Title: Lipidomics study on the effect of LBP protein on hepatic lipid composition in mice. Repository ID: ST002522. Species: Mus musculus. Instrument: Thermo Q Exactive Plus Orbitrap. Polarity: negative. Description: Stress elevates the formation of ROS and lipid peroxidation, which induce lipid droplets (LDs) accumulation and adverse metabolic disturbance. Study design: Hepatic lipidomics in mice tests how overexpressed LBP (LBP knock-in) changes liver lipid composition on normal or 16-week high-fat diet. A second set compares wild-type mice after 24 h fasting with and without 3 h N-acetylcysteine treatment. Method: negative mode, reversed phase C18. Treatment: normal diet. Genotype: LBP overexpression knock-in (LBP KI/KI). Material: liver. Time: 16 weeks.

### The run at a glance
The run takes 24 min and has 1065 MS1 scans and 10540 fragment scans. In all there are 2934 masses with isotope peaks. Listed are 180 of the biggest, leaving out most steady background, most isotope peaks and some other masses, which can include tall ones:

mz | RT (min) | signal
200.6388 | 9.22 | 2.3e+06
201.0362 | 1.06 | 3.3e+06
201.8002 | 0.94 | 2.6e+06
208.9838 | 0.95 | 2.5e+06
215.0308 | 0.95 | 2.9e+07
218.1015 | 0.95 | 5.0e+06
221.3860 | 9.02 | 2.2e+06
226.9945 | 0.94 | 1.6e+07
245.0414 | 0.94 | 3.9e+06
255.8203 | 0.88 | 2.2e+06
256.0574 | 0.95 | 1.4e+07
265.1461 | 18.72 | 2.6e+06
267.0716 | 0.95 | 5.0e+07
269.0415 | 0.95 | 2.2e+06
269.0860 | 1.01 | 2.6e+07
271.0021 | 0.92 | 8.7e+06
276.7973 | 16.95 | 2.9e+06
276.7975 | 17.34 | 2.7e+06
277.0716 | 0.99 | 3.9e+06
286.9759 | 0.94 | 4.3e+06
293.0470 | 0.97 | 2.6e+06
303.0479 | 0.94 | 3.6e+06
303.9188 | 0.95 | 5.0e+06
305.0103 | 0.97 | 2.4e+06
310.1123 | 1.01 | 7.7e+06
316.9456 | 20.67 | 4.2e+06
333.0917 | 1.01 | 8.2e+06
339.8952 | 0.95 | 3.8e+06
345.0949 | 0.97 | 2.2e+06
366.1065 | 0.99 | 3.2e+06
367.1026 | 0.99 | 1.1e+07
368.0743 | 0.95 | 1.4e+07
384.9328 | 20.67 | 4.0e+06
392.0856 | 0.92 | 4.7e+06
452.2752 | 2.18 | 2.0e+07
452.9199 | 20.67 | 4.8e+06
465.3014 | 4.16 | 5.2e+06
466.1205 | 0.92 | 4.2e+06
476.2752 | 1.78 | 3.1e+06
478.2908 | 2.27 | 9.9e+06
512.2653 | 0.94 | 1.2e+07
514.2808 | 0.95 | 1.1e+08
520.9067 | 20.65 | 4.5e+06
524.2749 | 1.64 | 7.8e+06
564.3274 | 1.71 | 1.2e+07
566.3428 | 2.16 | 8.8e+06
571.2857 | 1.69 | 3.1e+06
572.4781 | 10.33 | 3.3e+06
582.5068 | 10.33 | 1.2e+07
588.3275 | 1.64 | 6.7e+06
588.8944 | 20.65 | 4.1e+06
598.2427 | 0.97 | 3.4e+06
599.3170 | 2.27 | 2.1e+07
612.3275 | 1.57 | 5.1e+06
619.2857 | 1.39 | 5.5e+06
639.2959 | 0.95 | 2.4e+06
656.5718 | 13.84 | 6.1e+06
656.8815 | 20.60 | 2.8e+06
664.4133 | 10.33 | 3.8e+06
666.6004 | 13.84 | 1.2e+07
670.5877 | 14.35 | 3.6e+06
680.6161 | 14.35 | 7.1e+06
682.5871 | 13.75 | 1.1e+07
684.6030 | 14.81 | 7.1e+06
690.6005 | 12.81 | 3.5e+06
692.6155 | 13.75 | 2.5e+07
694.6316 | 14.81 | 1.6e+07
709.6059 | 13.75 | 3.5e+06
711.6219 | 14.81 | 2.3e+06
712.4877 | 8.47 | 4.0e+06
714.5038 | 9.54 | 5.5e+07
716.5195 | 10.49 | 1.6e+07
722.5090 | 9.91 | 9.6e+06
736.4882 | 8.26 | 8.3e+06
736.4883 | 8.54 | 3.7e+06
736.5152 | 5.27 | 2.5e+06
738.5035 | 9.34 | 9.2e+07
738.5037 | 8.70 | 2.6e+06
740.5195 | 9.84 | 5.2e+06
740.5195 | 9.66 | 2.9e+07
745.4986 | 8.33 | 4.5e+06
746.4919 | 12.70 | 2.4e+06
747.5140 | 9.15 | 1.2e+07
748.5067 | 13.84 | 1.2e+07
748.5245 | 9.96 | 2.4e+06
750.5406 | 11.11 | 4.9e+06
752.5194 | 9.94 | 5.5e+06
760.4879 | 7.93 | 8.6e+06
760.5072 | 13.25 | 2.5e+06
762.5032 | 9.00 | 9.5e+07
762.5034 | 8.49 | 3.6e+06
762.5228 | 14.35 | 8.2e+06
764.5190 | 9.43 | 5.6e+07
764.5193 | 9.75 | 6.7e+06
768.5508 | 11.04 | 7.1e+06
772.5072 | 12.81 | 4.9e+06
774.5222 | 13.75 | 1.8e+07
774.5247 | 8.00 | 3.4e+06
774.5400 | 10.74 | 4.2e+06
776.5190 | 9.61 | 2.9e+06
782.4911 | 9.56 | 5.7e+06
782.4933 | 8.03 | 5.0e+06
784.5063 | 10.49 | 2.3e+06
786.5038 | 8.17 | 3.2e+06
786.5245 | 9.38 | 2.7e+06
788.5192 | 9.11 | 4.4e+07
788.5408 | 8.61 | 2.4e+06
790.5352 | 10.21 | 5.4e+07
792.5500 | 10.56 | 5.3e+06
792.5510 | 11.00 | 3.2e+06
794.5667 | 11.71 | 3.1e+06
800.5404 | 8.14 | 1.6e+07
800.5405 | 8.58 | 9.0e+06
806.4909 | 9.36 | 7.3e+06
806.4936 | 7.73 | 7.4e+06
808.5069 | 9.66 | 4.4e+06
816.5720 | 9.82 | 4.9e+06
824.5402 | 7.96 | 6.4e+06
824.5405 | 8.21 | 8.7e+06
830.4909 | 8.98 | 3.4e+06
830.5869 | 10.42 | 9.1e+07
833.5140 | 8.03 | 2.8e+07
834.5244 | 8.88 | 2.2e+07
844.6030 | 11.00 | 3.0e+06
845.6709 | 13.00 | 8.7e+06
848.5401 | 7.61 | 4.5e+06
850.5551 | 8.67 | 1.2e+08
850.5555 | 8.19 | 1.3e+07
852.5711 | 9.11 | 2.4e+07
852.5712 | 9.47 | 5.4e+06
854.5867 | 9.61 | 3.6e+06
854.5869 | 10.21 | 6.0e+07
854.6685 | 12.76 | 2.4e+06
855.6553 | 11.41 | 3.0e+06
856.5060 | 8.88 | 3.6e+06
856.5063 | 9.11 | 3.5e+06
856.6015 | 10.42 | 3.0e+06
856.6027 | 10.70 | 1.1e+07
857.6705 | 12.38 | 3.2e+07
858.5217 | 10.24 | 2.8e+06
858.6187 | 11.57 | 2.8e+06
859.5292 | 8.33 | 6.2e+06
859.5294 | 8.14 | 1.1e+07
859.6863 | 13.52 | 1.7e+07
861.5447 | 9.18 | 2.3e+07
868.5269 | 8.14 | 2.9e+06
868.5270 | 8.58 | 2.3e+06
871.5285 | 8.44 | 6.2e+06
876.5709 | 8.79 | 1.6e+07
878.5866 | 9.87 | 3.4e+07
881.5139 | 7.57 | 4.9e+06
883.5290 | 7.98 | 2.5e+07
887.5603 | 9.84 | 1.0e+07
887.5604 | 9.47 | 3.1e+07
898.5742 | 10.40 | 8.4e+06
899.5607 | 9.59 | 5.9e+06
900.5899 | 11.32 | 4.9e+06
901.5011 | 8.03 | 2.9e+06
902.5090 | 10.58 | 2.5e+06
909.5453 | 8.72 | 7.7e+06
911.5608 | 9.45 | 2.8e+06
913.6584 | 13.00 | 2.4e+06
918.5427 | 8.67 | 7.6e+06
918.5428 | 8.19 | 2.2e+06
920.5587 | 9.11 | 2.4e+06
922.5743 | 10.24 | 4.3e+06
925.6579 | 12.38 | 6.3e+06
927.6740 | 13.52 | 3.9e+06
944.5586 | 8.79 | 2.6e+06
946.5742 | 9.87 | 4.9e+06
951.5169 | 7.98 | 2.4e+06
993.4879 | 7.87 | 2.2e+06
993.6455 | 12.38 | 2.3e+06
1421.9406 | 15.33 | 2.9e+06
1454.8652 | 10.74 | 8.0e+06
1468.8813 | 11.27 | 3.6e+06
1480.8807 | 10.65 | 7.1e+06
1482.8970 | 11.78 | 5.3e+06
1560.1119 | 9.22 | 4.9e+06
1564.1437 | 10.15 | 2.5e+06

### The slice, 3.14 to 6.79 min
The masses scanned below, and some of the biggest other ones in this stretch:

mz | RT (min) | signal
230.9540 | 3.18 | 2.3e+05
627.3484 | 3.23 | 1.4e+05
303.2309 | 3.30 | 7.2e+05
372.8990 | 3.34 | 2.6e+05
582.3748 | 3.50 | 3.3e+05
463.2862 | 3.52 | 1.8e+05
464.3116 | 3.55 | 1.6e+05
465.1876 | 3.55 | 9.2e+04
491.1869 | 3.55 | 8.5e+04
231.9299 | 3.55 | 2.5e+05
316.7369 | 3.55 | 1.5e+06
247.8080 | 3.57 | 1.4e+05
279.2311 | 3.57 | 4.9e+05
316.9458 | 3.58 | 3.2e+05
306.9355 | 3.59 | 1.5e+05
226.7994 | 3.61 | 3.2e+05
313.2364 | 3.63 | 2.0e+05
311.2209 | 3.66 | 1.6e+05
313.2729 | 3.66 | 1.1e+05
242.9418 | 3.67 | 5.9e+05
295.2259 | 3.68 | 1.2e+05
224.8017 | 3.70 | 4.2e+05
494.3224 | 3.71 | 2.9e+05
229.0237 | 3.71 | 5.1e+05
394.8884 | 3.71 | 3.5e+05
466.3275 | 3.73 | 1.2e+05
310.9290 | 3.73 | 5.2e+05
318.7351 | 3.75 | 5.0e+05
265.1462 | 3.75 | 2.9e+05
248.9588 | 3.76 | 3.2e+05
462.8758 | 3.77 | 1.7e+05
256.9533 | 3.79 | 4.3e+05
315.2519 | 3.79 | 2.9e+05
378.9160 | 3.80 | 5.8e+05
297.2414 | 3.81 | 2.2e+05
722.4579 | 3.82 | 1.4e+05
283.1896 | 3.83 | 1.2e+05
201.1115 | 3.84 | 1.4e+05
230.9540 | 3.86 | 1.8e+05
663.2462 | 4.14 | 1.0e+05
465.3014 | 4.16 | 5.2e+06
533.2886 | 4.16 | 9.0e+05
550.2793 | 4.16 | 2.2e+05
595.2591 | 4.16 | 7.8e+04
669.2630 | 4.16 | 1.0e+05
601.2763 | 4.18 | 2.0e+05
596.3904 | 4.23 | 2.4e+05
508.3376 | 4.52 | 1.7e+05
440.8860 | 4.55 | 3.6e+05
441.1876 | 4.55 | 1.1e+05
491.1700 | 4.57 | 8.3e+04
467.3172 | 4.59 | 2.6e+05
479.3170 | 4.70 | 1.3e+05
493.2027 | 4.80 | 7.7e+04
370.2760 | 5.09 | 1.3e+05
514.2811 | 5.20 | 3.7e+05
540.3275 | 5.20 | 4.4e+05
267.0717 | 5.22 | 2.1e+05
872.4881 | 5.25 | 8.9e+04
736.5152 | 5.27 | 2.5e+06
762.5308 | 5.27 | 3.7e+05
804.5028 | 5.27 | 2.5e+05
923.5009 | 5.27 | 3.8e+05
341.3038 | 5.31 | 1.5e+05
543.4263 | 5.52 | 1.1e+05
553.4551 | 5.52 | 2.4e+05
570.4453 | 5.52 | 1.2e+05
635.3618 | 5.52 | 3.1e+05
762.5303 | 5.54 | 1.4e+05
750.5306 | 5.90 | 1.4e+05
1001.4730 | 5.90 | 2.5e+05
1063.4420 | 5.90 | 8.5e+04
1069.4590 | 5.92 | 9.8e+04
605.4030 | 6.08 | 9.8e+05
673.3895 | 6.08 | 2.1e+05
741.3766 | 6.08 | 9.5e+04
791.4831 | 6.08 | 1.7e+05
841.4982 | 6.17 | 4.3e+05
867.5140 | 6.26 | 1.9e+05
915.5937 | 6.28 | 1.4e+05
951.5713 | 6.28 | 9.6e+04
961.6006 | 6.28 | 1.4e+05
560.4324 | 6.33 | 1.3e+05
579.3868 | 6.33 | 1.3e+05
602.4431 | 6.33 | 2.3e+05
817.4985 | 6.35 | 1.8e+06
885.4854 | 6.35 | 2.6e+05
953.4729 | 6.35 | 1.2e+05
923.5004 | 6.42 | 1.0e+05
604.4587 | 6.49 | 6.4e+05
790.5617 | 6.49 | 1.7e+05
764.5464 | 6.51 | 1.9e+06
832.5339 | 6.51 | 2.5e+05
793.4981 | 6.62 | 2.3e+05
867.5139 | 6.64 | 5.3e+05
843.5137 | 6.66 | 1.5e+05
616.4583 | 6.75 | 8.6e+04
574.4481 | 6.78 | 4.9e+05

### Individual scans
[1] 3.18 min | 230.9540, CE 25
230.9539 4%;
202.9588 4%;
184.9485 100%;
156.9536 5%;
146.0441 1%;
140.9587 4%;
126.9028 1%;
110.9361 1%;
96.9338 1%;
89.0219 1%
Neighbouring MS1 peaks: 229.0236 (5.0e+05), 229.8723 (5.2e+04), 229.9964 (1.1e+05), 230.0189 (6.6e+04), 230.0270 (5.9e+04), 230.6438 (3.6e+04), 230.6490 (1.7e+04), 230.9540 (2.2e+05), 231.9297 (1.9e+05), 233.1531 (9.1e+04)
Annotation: Reads as inorganic or metal-containing ion.

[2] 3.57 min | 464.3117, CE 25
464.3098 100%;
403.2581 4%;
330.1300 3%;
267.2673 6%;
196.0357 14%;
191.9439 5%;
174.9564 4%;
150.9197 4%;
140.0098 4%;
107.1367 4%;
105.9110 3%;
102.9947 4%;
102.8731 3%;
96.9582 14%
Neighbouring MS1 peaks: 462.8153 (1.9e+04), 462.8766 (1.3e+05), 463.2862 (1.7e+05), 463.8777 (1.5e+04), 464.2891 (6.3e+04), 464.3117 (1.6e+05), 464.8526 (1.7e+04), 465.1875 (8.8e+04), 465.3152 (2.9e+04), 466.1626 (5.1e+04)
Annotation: Composition C23H47NO6P-; not identified further. This scan alone may not settle the call.

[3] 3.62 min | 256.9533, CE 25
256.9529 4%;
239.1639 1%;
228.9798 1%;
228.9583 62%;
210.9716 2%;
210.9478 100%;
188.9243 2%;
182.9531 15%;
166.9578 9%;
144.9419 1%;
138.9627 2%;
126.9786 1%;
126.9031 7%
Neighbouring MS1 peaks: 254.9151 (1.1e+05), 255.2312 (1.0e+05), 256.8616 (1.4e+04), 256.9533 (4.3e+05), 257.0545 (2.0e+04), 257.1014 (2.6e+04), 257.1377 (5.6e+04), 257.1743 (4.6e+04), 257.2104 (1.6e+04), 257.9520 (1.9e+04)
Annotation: Reads as inorganic or metal-containing ion.

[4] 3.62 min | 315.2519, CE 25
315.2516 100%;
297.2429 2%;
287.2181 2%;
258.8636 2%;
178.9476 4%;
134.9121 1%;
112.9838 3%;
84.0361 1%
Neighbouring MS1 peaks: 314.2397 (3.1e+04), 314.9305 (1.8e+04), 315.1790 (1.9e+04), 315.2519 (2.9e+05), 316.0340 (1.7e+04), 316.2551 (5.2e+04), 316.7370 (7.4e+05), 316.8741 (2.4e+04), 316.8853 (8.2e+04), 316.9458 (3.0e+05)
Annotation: Best ion formula, uncertain: C18H35O4-. This scan alone may not settle the call.

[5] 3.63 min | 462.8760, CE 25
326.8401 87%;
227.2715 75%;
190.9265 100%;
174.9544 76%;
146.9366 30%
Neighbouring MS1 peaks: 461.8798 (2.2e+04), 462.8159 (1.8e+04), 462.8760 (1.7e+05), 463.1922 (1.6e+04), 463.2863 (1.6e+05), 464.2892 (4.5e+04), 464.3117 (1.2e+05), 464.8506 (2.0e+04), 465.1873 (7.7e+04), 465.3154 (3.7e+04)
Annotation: Reads as inorganic or metal-containing ion. The spectrum may be mixed.

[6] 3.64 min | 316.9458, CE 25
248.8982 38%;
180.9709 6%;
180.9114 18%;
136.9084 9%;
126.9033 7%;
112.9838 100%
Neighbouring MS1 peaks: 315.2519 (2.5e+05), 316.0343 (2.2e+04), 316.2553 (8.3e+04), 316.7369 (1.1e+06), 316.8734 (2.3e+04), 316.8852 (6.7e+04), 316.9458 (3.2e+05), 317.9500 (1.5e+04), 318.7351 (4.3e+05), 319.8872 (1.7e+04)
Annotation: Reads as inorganic or metal-containing ion. The spectrum may be mixed.

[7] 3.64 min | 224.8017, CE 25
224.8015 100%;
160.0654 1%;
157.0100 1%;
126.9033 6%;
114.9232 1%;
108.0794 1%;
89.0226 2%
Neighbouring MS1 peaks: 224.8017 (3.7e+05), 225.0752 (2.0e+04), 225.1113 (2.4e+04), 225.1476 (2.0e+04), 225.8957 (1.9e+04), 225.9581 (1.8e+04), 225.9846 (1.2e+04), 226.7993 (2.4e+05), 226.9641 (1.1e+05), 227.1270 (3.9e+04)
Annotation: Reads as inorganic or metal-containing ion. This scan alone may not settle the call.

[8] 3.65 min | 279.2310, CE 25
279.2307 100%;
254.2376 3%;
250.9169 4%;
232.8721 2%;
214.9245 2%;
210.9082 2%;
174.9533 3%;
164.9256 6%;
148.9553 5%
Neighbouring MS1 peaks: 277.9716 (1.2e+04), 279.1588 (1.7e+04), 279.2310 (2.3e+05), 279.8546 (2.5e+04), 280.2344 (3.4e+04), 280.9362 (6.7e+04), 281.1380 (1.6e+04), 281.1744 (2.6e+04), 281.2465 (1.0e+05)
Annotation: Composition C18H31O2-; not identified further.

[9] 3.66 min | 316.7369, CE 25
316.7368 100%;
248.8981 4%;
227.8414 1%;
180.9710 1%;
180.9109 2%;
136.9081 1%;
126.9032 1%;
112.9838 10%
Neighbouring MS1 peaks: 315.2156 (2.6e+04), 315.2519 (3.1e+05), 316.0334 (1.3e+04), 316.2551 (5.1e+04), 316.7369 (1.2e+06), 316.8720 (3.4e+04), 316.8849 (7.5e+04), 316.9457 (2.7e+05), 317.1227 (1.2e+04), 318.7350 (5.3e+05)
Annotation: Reads as inorganic or metal-containing ion.

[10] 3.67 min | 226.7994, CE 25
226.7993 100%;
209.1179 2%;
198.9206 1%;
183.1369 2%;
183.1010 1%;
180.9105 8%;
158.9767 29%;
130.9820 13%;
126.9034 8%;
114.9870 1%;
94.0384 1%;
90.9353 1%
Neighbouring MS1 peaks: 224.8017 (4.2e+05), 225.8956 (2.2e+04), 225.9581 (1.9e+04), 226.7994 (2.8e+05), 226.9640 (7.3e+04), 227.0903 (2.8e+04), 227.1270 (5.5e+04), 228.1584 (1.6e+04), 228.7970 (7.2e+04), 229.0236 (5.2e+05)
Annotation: Reads as inorganic or metal-containing ion.

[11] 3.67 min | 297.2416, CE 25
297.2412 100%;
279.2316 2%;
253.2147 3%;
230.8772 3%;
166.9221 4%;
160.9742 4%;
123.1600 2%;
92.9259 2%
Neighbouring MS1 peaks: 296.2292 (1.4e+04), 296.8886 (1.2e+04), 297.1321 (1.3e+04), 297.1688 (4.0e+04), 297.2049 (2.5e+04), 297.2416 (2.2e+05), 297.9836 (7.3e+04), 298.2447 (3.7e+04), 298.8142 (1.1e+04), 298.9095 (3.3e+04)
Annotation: Composition C18H33O3-; not identified further. This scan alone may not settle the call.

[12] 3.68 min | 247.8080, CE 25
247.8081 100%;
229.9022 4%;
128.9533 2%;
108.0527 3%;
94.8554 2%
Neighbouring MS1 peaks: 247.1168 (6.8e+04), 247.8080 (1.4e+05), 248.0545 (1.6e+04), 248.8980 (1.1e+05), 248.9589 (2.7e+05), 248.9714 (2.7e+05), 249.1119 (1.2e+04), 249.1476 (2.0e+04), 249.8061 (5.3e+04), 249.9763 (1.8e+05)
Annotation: Reads as inorganic or metal-containing ion.

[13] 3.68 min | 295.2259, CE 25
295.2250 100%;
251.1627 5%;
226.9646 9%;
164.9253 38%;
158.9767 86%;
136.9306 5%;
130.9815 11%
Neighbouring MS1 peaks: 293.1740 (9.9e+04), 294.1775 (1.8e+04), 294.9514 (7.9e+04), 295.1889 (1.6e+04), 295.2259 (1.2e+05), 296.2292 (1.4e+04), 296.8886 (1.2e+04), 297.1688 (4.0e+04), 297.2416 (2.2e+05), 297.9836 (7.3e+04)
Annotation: Reads as inorganic or metal-containing ion.

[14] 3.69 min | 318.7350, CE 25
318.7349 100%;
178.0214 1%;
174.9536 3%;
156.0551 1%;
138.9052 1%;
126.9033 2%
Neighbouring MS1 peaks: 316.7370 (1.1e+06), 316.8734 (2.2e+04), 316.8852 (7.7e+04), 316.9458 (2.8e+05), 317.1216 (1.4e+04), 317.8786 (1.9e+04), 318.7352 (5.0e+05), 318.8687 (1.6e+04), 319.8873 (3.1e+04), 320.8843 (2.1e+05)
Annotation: Reads as inorganic or metal-containing ion.

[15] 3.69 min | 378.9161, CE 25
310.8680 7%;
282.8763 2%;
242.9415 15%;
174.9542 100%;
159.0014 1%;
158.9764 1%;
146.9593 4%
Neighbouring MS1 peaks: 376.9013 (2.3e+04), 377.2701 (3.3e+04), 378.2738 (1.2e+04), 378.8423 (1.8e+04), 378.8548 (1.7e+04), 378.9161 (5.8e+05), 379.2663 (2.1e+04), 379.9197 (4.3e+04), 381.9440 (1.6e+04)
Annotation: Reads as inorganic or metal-containing ion.

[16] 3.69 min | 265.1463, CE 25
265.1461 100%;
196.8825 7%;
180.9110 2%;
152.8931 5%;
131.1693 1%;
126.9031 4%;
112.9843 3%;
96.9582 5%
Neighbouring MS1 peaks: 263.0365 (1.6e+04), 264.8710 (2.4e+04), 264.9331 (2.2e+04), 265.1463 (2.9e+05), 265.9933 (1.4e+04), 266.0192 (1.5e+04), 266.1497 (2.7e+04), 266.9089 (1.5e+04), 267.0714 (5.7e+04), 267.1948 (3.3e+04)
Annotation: Reads as inorganic or metal-containing ion.

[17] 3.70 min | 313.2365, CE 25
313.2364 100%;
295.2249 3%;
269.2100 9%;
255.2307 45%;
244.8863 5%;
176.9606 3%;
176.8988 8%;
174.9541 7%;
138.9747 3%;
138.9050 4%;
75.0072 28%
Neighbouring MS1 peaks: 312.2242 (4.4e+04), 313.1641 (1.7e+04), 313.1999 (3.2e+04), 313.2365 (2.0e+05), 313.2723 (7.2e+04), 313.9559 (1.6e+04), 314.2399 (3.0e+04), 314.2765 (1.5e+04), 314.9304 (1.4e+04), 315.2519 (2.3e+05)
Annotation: C18H33O4-; most likely C18H34O4 as [M-H]-. No structure assigned.
Possible structures for C18H34O4 [M-H]- (probability): 13% 2-hexadecanoyloxyacetic acid, CCCCCCCCCCCCCCCC(=O)OCC(=O)O | 87% other
Annotated peaks: 255.2307 C16H31O2- | 269.2100 C16H29O3- | 295.2249 C18H31O3- | 313.2364 C18H33O4- precursor

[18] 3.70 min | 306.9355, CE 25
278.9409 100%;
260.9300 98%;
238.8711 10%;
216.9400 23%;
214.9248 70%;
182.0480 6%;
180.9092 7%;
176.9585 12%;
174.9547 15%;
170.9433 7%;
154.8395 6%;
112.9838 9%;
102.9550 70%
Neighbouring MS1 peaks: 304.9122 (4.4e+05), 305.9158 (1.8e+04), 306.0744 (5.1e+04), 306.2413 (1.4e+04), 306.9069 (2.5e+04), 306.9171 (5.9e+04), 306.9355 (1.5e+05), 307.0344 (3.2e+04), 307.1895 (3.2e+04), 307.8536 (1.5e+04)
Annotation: Reads as inorganic or metal-containing ion.

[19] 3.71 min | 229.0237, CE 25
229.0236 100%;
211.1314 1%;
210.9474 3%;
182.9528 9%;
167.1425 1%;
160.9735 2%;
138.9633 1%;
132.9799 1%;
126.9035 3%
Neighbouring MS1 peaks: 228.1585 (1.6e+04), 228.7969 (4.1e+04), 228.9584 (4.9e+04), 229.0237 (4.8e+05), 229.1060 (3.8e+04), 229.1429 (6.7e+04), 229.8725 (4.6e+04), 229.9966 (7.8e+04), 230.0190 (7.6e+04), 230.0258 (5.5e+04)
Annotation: Reads as inorganic or metal-containing ion.

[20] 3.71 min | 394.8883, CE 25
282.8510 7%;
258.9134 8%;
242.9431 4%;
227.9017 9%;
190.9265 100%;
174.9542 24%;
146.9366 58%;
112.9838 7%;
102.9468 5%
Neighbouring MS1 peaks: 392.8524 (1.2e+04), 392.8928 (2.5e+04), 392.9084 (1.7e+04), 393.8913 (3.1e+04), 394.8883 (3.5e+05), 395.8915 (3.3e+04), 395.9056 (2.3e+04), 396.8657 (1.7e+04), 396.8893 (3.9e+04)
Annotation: Reads as inorganic or metal-containing ion.

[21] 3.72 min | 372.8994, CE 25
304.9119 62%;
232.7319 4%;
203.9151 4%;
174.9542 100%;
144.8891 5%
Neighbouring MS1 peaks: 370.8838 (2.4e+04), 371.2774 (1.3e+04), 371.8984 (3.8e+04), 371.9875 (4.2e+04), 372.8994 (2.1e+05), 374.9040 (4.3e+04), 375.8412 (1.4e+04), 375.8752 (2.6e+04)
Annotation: Reads as inorganic or metal-containing ion. This scan alone may not settle the call.

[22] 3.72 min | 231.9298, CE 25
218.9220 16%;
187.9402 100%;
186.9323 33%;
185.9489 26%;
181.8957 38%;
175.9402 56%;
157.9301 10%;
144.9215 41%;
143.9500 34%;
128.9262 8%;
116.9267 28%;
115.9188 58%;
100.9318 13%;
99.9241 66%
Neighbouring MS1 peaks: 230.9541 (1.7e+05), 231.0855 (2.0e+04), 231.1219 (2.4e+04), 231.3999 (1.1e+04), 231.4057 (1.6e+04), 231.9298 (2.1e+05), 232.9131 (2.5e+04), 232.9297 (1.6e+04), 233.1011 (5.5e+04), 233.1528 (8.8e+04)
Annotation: Reads as inorganic or metal-containing ion.

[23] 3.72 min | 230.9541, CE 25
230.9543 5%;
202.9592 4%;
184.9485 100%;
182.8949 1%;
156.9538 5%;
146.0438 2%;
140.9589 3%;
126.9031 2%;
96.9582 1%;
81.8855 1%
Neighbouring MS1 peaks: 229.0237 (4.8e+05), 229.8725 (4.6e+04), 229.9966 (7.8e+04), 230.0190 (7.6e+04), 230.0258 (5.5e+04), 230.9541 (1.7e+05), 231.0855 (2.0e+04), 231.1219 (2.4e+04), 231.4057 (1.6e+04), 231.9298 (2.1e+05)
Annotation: Reads as inorganic or metal-containing ion.

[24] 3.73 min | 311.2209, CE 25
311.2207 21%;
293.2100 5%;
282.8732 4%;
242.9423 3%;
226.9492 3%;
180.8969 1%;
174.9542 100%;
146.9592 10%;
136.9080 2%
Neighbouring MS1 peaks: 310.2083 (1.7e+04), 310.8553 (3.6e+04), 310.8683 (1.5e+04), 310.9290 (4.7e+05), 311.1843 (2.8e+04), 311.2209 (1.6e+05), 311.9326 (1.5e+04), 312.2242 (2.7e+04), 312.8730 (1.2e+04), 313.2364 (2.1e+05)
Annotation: Best ion formula, uncertain: C18H31O4-. Some main peaks are unassigned, so the spectrum may be mixed. The spectrum may be mixed.

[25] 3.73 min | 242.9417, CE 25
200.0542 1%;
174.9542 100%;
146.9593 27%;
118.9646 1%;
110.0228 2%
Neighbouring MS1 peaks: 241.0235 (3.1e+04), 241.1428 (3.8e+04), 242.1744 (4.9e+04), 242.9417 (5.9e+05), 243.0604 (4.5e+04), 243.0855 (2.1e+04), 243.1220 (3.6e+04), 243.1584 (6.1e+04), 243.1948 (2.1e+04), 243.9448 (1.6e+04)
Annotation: Reads as inorganic or metal-containing ion. This scan alone may not settle the call.

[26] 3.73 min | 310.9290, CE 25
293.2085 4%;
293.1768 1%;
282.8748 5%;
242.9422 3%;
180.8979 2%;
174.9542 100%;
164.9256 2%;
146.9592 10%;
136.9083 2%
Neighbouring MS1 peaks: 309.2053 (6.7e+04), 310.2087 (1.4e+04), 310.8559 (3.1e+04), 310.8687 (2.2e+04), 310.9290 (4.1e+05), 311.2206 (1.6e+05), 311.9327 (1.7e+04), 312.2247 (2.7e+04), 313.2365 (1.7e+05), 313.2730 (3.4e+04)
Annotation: Reads as inorganic or metal-containing ion.

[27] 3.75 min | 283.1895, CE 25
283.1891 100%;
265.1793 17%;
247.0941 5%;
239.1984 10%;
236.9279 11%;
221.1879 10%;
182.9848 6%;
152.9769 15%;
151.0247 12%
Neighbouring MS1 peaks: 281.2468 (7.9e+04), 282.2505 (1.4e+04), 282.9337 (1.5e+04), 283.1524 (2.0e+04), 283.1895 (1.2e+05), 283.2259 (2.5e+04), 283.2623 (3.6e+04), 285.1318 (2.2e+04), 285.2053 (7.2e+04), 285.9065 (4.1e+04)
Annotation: Best ion formula, uncertain: C16H27O4-. This scan alone may not settle the call.

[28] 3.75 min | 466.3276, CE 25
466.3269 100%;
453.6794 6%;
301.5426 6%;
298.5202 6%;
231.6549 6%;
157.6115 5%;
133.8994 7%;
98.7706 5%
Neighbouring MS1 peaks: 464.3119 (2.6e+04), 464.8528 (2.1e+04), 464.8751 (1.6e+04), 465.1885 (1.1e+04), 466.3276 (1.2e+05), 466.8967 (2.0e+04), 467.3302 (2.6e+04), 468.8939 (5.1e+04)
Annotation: Composition C23H49NO6P-; not identified further. This scan alone may not settle the call.

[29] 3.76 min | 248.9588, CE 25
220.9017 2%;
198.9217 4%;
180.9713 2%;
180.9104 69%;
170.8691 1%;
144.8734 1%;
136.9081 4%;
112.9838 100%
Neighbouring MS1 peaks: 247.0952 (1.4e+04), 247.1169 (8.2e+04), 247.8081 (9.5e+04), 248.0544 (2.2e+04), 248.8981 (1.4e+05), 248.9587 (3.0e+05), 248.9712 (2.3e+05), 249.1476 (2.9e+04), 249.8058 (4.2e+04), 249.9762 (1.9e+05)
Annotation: Reads as inorganic or metal-containing ion. The spectrum may be mixed.

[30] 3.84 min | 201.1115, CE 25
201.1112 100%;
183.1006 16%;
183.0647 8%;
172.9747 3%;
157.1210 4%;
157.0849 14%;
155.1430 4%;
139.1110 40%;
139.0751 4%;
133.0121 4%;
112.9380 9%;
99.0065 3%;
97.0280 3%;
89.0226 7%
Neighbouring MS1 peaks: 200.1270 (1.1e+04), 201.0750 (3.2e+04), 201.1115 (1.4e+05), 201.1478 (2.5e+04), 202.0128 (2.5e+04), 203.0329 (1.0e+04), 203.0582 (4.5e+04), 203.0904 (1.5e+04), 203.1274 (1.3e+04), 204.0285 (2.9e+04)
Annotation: Best ion formula, uncertain: C10H17O4-. This scan alone may not settle the call.
Annotated peaks: 97.0280 C5H5O2- | 139.0751 C8H11O2- | 139.1110 C9H15O- | 157.0849 C8H13O3- | 183.1006 C10H15O3- | 201.1112 C10H17O4- precursor

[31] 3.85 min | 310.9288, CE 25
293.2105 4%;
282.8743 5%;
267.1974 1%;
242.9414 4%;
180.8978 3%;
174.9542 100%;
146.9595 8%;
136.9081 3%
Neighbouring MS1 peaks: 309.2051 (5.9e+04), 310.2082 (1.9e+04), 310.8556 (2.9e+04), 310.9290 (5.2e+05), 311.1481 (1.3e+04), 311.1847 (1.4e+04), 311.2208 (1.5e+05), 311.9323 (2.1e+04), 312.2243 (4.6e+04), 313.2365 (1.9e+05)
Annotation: Reads as inorganic or metal-containing ion.

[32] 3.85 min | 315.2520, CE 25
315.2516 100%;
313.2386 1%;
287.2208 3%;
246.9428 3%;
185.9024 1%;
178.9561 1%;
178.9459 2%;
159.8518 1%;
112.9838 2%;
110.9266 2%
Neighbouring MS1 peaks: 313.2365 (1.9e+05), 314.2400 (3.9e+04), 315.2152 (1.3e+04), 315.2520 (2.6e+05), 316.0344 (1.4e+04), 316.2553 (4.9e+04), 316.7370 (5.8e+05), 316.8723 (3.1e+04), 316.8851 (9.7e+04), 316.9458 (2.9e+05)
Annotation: Best ion formula, uncertain: C18H35O4-.

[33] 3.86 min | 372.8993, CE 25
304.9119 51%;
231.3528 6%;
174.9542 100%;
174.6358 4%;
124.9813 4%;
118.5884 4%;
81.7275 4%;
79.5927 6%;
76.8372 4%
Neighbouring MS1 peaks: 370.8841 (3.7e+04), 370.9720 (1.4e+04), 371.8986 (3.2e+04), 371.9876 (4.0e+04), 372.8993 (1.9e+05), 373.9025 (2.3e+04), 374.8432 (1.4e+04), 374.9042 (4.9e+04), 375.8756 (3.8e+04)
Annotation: Reads as inorganic or metal-containing ion. This scan alone may not settle the call.

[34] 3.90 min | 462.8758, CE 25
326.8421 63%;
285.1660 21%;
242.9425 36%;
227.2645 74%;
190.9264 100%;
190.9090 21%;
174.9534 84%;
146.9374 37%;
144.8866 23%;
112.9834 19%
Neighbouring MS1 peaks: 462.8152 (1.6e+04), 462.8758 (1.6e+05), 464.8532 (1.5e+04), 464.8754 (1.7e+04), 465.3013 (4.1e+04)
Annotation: Reads as inorganic or metal-containing ion.

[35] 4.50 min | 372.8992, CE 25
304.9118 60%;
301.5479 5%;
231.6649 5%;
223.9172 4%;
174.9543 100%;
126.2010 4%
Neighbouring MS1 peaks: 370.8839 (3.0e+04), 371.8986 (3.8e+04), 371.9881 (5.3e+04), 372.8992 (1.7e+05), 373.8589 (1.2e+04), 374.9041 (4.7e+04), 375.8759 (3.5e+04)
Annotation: Reads as inorganic or metal-containing ion. This scan alone may not settle the call.

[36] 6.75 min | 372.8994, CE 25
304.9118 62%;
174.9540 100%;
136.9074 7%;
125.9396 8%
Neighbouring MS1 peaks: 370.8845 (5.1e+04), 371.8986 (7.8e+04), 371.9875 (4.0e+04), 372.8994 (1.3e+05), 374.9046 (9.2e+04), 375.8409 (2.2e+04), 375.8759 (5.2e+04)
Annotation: Reads as inorganic or metal-containing ion.

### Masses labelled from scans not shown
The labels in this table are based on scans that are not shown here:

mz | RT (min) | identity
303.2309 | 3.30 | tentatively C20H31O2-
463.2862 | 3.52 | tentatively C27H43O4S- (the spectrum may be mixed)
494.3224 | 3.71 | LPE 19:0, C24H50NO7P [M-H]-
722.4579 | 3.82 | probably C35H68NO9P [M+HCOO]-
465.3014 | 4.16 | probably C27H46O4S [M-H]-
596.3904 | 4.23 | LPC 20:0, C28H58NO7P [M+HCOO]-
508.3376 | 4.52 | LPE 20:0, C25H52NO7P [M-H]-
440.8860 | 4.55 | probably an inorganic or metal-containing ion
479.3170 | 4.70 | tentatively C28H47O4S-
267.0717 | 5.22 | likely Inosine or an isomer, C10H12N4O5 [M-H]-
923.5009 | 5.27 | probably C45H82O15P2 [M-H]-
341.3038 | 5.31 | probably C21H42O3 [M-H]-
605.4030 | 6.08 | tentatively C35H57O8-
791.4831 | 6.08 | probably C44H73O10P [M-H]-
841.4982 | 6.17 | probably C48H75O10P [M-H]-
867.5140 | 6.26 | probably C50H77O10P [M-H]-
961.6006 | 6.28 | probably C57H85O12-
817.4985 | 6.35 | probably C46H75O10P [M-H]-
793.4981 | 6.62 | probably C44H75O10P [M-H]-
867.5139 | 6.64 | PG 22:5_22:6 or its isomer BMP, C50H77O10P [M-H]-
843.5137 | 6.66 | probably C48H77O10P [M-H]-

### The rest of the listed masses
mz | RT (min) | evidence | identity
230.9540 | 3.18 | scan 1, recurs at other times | probably an inorganic or metal-containing ion (perhaps background, or a peak's tail)
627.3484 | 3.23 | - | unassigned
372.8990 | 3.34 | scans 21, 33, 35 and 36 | probably an inorganic or metal-containing ion
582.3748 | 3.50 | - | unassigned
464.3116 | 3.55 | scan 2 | probably C23H47NO6P-
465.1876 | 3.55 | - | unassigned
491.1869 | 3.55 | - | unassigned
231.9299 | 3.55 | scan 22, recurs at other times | probably an inorganic or metal-containing ion (perhaps background, or a peak's tail)
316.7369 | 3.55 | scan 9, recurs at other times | probably an inorganic or metal-containing ion (perhaps background, or a peak's tail)
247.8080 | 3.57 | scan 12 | probably an inorganic or metal-containing ion
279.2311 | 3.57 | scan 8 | probably C18H31O2-
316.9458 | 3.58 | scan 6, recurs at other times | probably an inorganic or metal-containing ion (perhaps background, or a peak's tail)
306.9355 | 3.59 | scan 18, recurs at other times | probably an inorganic or metal-containing ion (perhaps background, or a peak's tail)
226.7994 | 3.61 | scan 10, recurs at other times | probably an inorganic or metal-containing ion (perhaps background, or a peak's tail)
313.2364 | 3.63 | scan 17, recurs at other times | probably C18H34O4 [M-H]- (perhaps background, or a peak's tail)
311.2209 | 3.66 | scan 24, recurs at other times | tentatively C18H31O4- (the spectrum may be mixed) (perhaps background, or a peak's tail)
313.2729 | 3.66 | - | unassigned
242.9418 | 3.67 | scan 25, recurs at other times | probably an inorganic or metal-containing ion (perhaps background, or a peak's tail)
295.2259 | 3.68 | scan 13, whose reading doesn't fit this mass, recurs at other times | unassigned (perhaps background, or a peak's tail)
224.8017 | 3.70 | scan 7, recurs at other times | probably an inorganic or metal-containing ion (perhaps background, or a peak's tail)
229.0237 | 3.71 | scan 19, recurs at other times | probably an inorganic or metal-containing ion (perhaps background, or a peak's tail)
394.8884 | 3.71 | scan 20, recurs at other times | probably an inorganic or metal-containing ion (perhaps background, or a peak's tail)
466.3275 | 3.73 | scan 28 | probably C23H49NO6P-
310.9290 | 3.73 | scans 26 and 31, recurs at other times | probably an inorganic or metal-containing ion (perhaps background, or a peak's tail)
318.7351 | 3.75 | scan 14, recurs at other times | probably an inorganic or metal-containing ion (perhaps background, or a peak's tail)
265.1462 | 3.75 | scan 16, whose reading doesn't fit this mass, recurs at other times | unassigned (perhaps background, or a peak's tail)
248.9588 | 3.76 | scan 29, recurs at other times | probably an inorganic or metal-containing ion (perhaps background, or a peak's tail)
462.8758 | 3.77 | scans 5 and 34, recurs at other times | probably an inorganic or metal-containing ion (perhaps background, or a peak's tail)
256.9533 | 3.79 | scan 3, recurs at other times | probably an inorganic or metal-containing ion (perhaps background, or a peak's tail)
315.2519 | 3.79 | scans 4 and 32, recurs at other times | tentatively C18H35O4- (perhaps background, or a peak's tail)
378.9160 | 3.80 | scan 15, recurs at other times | probably an inorganic or metal-containing ion (perhaps background, or a peak's tail)
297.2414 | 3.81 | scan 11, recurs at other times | probably C18H33O3- (perhaps background, or a peak's tail)
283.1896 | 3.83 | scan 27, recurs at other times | tentatively C16H27O4- (perhaps background, or a peak's tail)
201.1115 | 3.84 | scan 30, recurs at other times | tentatively C10H17O4- (perhaps background, or a peak's tail)
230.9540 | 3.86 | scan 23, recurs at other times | probably an inorganic or metal-containing ion (perhaps background, or a peak's tail)
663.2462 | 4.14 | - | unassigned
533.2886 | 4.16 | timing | probably [M-H+HCOONa]- of the molecule that gives 465.3014 (C27H46O4S)
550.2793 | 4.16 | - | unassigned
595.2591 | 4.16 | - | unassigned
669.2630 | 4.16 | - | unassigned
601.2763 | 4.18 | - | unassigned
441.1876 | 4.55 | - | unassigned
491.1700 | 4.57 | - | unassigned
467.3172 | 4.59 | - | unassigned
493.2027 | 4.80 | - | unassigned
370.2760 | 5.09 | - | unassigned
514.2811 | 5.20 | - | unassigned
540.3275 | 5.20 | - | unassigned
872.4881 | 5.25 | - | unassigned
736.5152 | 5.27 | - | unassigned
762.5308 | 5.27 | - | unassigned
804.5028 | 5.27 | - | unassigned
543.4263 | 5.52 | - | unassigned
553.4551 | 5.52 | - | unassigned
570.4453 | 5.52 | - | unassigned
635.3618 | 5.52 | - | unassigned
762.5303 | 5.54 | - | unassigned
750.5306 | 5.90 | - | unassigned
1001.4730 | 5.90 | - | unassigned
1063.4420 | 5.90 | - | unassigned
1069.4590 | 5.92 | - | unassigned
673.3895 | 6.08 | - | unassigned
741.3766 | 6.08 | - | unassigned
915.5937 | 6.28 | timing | probably [M-H]- of the molecule that gives 961.6006 (C56H84O10)
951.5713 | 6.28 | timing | probably [M+Cl]- of the molecule that gives 961.6006 (C56H84O10)
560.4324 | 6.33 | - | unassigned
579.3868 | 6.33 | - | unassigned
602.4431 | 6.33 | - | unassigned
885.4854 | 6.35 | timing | probably [M-H+HCOONa]- of the molecule that gives 817.4985 (C46H75O10P)
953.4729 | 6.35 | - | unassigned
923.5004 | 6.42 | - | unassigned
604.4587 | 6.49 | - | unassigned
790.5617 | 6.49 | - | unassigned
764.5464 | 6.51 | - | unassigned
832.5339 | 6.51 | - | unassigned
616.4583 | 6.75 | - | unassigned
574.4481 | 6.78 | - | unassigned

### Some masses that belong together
- At 4.16 min, 2 masses probably come from one molecule, C27H46O4S: 465.3014 [M-H]- and 533.2886 [M-H+HCOONa]-.
- At 6.28 min, 3 masses probably come from one molecule, C56H84O10: 961.6006 [M+HCOO]-, 915.5937 [M-H]- and 951.5713 [M+Cl]-.
- At 6.35 min, 2 masses probably come from one molecule, C46H75O10P: 817.4985 [M-H]- and 885.4854 [M-H+HCOONa]-.